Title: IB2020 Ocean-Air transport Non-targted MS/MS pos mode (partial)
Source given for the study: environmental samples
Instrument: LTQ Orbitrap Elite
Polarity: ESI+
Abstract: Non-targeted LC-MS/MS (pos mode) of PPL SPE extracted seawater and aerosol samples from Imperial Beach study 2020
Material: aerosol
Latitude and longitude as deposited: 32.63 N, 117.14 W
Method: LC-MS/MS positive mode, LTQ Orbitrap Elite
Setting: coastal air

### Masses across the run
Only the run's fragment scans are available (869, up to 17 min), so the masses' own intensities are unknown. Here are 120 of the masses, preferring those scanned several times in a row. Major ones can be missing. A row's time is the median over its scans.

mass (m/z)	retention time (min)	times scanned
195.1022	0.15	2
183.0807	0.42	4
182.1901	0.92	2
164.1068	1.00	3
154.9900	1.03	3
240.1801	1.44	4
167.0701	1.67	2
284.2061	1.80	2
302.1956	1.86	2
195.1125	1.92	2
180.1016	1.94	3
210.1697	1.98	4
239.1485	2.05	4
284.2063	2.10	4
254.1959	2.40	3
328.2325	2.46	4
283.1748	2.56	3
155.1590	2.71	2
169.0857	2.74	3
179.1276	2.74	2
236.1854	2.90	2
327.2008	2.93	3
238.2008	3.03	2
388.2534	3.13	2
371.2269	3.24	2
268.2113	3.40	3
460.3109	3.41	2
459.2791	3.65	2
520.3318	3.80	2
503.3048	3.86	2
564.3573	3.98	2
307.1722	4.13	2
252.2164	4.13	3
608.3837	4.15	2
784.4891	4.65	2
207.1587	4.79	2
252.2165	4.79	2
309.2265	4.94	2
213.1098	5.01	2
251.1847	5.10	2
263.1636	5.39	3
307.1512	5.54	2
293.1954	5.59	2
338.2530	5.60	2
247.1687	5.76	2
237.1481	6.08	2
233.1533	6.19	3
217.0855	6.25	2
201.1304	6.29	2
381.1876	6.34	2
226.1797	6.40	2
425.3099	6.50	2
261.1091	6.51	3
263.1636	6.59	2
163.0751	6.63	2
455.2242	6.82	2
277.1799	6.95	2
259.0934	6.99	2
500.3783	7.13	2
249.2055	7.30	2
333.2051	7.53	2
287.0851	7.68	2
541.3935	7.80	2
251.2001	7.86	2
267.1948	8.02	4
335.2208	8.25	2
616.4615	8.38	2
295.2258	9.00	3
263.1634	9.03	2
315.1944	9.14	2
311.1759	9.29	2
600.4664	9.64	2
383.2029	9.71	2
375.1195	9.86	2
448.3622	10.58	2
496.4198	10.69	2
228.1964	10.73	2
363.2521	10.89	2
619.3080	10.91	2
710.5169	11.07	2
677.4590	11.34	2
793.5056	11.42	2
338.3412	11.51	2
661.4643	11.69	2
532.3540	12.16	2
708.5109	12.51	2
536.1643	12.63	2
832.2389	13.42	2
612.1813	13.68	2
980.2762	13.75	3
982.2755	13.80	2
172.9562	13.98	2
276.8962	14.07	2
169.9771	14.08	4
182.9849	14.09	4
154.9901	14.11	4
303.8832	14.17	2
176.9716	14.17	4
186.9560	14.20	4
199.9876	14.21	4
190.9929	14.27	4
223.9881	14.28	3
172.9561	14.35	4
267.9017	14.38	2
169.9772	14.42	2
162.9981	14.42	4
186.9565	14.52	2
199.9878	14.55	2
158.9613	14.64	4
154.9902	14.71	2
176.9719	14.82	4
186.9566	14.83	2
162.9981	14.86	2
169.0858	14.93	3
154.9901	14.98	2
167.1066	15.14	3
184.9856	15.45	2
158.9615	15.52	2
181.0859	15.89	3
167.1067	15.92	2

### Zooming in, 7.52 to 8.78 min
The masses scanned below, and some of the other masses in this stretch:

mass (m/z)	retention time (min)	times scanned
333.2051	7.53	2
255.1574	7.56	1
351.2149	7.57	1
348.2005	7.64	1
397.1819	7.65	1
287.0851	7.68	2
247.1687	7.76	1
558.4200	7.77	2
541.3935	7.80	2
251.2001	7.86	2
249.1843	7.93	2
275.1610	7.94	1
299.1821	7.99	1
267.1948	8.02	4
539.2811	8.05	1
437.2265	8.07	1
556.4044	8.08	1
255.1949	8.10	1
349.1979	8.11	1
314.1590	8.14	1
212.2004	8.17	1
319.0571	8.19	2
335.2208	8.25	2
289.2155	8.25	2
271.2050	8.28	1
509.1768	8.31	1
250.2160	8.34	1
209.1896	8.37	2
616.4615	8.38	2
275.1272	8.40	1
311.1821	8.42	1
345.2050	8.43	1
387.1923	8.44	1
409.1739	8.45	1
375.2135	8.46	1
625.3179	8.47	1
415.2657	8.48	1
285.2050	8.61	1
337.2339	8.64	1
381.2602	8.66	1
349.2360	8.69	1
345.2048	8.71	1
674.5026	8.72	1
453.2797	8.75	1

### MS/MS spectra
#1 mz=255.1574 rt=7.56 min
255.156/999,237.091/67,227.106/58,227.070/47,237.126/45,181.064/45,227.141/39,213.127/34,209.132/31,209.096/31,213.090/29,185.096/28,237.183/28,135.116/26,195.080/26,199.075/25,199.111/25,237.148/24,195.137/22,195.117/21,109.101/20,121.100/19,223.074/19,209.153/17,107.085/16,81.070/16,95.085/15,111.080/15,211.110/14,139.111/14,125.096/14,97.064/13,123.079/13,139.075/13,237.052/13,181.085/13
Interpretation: Losses from the precursor: H2O to 237.148, C2H4O2 to 195.137, C6H10O4 to 109.101. Fragments with one fitting formula: 139.111 C9H15O+, 135.116 C10H15+, 125.096 C8H13O+, 121.100 C9H13+, 111.080 C7H11O+, 109.101 C8H13+, 107.085 C8H11+, 97.064 C6H9O+, 95.085 C7H11+, 81.070 C6H9+.

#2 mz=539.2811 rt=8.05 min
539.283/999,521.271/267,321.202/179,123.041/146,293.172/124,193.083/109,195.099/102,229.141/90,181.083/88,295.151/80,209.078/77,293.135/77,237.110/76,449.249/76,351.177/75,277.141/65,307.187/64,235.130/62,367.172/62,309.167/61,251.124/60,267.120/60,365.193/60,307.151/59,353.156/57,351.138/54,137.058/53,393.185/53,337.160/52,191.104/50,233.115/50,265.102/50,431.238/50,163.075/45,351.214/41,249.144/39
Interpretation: Ion formula probably C26H44NaO10+.
Peak formulas, by exact mass:
- 539.283 precursor
- 521.271 C26H42NaO9+
- 449.249 C23H38NaO7+
- 431.238 C23H36NaO6+
- 367.172 C17H28NaO7+
- 365.193 C18H30NaO6+
- 353.156 C16H26NaO7+
- 351.214 C18H32NaO5+
- 351.177 C17H28NaO6+
- 337.160 C16H26NaO6+
- 321.202 C17H30NaO4+
- 309.167 C15H26NaO5+
- 307.187 C16H28NaO4+
- 307.151 C15H24NaO5+
- 295.151 C14H24NaO5+
- 293.172 C15H26NaO4+
- 293.135 C14H22NaO5+
- 267.120 C12H20NaO5+
- 251.124 C12H20NaO4+
- 249.144 C13H22NaO3+
- 237.110 C11H18NaO4+
- 235.130 C12H20NaO3+
- 229.141 C10H22NaO4+
- 209.078 C9H14NaO4+
- 195.099 C9H16NaO3+
- 193.083 C9H14NaO3+
- 191.104 C10H16NaO2+
- 181.083 C8H14NaO3+
- 163.075 C10H11O2+
- 137.058 C8H9O2+
- 123.041 C5H8NaO2+

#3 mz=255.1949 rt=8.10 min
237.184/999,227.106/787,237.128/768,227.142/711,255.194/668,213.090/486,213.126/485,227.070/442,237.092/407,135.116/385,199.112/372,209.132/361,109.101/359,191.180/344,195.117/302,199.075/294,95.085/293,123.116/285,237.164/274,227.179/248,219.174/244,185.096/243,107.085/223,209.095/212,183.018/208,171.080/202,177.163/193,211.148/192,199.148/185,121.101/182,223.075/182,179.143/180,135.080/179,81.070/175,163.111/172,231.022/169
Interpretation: Ion C15H27O3+, likely [M+H]+ of C15H26O3; structure open.

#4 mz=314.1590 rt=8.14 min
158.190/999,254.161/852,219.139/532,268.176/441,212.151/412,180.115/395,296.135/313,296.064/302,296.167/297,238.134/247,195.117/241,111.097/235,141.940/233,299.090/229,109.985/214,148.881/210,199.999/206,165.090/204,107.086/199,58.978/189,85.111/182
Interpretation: Fragments with one fitting formula: 165.090 C10H13O2+, 107.086 C8H11+.

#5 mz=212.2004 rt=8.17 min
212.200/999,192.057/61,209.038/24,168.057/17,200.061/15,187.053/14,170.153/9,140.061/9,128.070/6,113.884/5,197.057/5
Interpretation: Ion formula probably C13H26NO+. A better scan would help confirm this.

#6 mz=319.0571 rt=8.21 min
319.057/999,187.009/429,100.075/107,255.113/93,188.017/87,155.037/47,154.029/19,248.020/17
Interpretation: Ion C10H20N2NaO2S3+, likely [M+Na]+ of C10H20N2O2S3; structure open.
Peak formulas, by exact mass:
- 319.057 precursor
- 255.113 C10H20N2NaO2S+
- 248.020 C7H15NNaOS3+
- 188.017 C5H11NNaOS2+
- 154.029 C5H9NNaOS+
- 100.075 C5H10NO+
Ranked candidates for C10H20N2O2S3 [M+Na]+:
- CCN(CC)C(=O)SSSC(=O)N(CC)CC (in silico), p=0.20
- something else, p=0.80

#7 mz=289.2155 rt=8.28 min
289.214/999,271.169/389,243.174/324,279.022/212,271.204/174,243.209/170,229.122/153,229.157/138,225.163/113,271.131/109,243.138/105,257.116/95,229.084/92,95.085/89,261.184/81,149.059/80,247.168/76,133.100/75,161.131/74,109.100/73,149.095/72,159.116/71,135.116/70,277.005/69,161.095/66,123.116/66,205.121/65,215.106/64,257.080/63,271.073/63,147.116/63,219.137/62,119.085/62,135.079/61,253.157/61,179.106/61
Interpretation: Ion formula probably C19H29O2+.
Peak formulas, by exact mass:
- 289.214 precursor
- 271.204 C19H27O+
- 261.184 C17H25O2+
- 247.168 C16H23O2+
- 243.209 C18H27+
- 243.174 C17H23O+
- 229.157 C16H21O+
- 225.163 C17H21+
- 219.137 C14H19O2+
- 205.121 C13H17O2+
- 179.106 C11H15O2+
- 161.131 C12H17+
- 161.095 C11H13O+
- 159.116 C12H15+
- 149.095 C10H13O+
- 149.059 C9H9O2+
- 147.116 C11H15+
- 135.116 C10H15+
- 135.079 C9H11O+
- 133.100 C10H13+
- 123.116 C9H15+
- 119.085 C9H11+
- 109.100 C8H13+
- 95.085 C7H11+

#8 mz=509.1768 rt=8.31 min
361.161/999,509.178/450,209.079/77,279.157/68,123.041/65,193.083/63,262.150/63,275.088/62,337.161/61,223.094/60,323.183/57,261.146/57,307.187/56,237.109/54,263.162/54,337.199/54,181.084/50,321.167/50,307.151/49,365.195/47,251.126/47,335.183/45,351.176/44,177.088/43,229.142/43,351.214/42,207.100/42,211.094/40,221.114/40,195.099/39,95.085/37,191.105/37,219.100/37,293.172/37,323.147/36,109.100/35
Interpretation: No confident match or formula.

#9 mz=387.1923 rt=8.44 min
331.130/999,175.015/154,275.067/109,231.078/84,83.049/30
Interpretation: Ion formula probably C21H32KO4+. Another ion of the same compound would help confirm this.
Peak formulas, by exact mass:
- 331.130 C17H24KO4+
- 275.067 C13H16KO4+
- 231.078 C12H16KO2+
- 175.015 C8H8KO2+

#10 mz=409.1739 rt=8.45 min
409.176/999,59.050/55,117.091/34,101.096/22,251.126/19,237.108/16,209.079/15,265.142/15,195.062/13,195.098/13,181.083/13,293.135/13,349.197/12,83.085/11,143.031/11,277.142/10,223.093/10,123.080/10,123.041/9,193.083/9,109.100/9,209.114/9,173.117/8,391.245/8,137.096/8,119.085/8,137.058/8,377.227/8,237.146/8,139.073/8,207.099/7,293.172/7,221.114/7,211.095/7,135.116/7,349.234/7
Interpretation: Fragments with one fitting formula: 173.117 C9H17O3+, 137.096 C9H13O+, 135.116 C10H15+, 123.080 C8H11O+, 119.085 C9H11+, 117.091 C6H13O2+, 109.100 C8H13+, 101.096 C6H13O+, 83.085 C6H11+.

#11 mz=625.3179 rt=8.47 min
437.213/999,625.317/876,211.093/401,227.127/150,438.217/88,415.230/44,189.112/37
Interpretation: Ion formula probably C30H50NaO12+.
Peak formulas, by exact mass:
- 625.317 precursor
- 437.213 C21H34NaO8+
- 415.230 C19H36NaO8+
- 227.127 C12H19O4+
- 211.093 C9H16NaO4+

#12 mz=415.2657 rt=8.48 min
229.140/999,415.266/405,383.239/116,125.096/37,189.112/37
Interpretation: Losses from the precursor: CH4O to 383.239. Formula candidates: C20H40NaO7+ 0.67. If right, neutral C20H40O7, [M+Na]+. If C20H40NaO7+: assigned product ions: 383.239 C19H36NaO6+, 229.140 C10H22NaO4+.

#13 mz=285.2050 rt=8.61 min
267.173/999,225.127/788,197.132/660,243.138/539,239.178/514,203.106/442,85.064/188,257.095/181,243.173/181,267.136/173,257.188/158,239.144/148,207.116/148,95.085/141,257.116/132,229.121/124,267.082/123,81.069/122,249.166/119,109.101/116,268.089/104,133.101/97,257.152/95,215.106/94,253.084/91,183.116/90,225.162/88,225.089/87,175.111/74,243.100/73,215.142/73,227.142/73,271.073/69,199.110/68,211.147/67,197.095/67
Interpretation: Ion formula probably C16H29O4+. Another ion of the same compound would help confirm this.

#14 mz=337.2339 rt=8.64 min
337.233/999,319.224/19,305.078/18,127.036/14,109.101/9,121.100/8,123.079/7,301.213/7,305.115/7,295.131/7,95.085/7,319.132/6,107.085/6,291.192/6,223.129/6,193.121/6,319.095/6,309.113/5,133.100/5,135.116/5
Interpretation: Ion formula probably C18H34NaO4+.
Peak formulas, by exact mass:
- 337.233 precursor
- 319.224 C18H32NaO3+
- 291.192 C16H28NaO3+
- 223.129 C11H20NaO3+
- 135.116 C10H15+
- 127.036 C4H8NaO3+
- 123.079 C8H11O+
- 121.100 C9H13+
- 109.101 C8H13+
- 107.085 C8H11+
- 95.085 C7H11+

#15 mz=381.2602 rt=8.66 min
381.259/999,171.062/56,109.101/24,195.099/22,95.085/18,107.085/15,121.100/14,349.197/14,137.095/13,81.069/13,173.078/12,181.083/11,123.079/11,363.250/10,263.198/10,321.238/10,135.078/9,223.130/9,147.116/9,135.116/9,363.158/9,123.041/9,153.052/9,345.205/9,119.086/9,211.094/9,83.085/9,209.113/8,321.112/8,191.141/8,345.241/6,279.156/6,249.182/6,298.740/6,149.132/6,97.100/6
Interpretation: Ion formula probably C20H38NaO5+.
Peak formulas, by exact mass:
- 381.259 precursor
- 363.250 C20H36NaO4+
- 321.238 C18H34NaO3+
- 279.156 C14H24NaO4+
- 263.198 C15H28NaO2+
- 249.182 C14H26NaO2+
- 223.130 C11H20NaO3+
- 211.094 C9H16NaO4+
- 209.113 C10H18NaO3+
- 195.099 C9H16NaO3+
- 181.083 C8H14NaO3+
- 173.078 C6H14NaO4+
- 171.062 C6H12NaO4+
- 153.052 C6H10NaO3+
- 149.132 C11H17+
- 147.116 C11H15+
- 137.095 C9H13O+
- 135.116 C10H15+
- 135.078 C7H12NaO+
- 123.079 C8H11O+
- 123.041 C5H8NaO2+
- 121.100 C9H13+
- 119.086 C9H11+
- 109.101 C8H13+
- 107.085 C8H11+
- 97.100 C7H13+
- 95.085 C7H11+
- 83.085 C6H11+
- 81.069 C6H9+

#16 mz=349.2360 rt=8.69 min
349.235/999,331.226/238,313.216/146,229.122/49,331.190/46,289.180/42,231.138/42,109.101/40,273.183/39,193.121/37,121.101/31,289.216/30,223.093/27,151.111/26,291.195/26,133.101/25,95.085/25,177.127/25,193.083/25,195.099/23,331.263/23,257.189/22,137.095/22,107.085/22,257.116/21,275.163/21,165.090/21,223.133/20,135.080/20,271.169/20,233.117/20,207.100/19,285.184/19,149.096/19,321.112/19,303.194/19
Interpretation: [M+H]+ of C21H32O4; a weak lead is Cannabiripsol, CCCCCc1cc(O)c2c(c1)OC(C)(C)C1CCC(C)(O)C(O)C21 or something close to it.
Peak formulas, by exact mass:
- 349.235 precursor
- 331.226 C21H31O3+
- 313.216 C21H29O2+
- 303.194 C19H27O3+
- 291.195 C18H27O3+
- 289.216 C19H29O2+
- 285.184 C19H25O2+
- 275.163 C17H23O3+
- 273.183 C18H25O2+
- 271.169 C18H23O2+
- 257.189 C18H25O+
- 233.117 C14H17O3+
- 231.138 C15H19O2+
- 223.133 C13H19O3+
- 207.100 C12H15O3+
- 193.121 C12H17O2+
- 177.127 C12H17O+
- 165.090 C10H13O2+
- 151.111 C10H15O+
- 149.096 C10H13O+
- 137.095 C9H13O+
- 135.080 C9H11O+
- 133.101 C10H13+
- 121.101 C9H13+
- 109.101 C8H13+
- 107.085 C8H11+
- 95.085 C7H11+
Ranked candidates for C21H32O4 [M+H]+:
- Cannabiripsol, CCCCCc1cc(O)c2c(c1)OC(C)(C)C1CCC(C)(O)C(O)C21, p=0.41
- something else, p=0.59

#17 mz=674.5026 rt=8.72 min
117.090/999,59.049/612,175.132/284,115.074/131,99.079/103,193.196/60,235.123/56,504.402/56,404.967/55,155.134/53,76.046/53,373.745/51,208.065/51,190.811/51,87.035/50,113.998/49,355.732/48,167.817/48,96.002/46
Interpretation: Likely PPG (11), CC(O)COC(C)COC(C)COC(C)COC(C)COC(C)COC(C)COC(C)COC(C)COC(C)COC(C)CO (C33H68O12, [M+NH4]+). A better scan would help confirm this.
Peak formulas, by exact mass:
- 175.132 C9H19O3+
- 117.090 C6H13O2+
- 115.074 C6H11O2+
- 99.079 C6H11O+
- 59.049 C3H7O+
Ranked candidates for C33H68O12 [M+NH4]+:
- PPG (11), CC(O)COC(C)COC(C)COC(C)COC(C)COC(C)COC(C)COC(C)COC(C)COC(C)COC(C)CO, p=0.73
- something else, p=0.27

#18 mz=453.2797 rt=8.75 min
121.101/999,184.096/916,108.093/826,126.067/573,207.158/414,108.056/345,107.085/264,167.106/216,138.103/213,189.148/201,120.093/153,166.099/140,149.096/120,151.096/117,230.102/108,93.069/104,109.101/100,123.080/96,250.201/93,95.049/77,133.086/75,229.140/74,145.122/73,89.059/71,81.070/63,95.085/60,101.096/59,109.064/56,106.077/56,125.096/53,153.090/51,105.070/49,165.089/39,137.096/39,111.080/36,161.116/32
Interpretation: Fragments with one fitting formula: 151.096 C6H15O4+, 149.096 C10H13O+, 145.122 C8H17O2+, 133.086 C6H13O3+, 125.096 C8H13O+, 123.080 C8H11O+, 121.101 C9H13+, 109.101 C8H13+, 109.064 C7H9O+, 107.085 C8H11+, 101.096 C6H13O+, 95.085 C7H11+, 95.049 C6H7O+, 93.069 C7H9+, 89.059 C4H9O2+, 81.070 C6H9+. Formula candidates: C20H41N2O9+ 0.32.

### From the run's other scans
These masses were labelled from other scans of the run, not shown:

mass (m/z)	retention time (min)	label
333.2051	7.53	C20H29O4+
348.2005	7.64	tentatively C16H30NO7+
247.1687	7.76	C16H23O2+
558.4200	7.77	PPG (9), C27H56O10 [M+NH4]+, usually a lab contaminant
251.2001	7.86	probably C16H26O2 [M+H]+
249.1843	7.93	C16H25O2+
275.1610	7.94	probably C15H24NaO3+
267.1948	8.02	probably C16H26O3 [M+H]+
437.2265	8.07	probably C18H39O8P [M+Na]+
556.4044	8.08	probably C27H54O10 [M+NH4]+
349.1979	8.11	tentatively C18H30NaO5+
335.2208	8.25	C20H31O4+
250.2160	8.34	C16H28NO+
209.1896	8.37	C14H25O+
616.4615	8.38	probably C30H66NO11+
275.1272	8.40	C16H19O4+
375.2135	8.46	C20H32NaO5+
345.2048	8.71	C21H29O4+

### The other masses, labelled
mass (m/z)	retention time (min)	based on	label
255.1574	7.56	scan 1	unknown
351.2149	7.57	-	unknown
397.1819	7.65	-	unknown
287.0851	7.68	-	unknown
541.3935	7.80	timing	probably [M+H]+ of the molecule that gives 558.4200 (PPG (9)), usually a lab contaminant
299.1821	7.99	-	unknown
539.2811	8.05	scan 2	tentatively C26H44NaO10+
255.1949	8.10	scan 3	probably C15H26O3 [M+H]+
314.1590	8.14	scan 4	unknown
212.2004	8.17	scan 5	tentatively C13H26NO+
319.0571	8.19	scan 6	probably C10H20N2O2S3 [M+Na]+
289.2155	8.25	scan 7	tentatively C19H29O2+
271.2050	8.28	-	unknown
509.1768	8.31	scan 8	unknown
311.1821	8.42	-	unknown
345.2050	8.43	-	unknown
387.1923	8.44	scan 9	tentatively C21H32KO4+
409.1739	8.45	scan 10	unknown
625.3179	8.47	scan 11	tentatively C30H50NaO12+
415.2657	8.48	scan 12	unknown
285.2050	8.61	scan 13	tentatively C16H29O4+
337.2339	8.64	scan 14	tentatively C18H34NaO4+
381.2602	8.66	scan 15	tentatively C20H38NaO5+
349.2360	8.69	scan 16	tentatively Cannabiripsol or an isomer, C21H32O4 [M+H]+
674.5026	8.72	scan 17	likely PPG (11), C33H68O12 [M+NH4]+, usually a lab contaminant
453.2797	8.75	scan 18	unknown

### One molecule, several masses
- At 7.77 min, 2 masses probably come from one molecule, PPG (9) (C27H56O10), usually a lab contaminant: 558.4200 [M+NH4]+ and 541.3935 [M+H]+.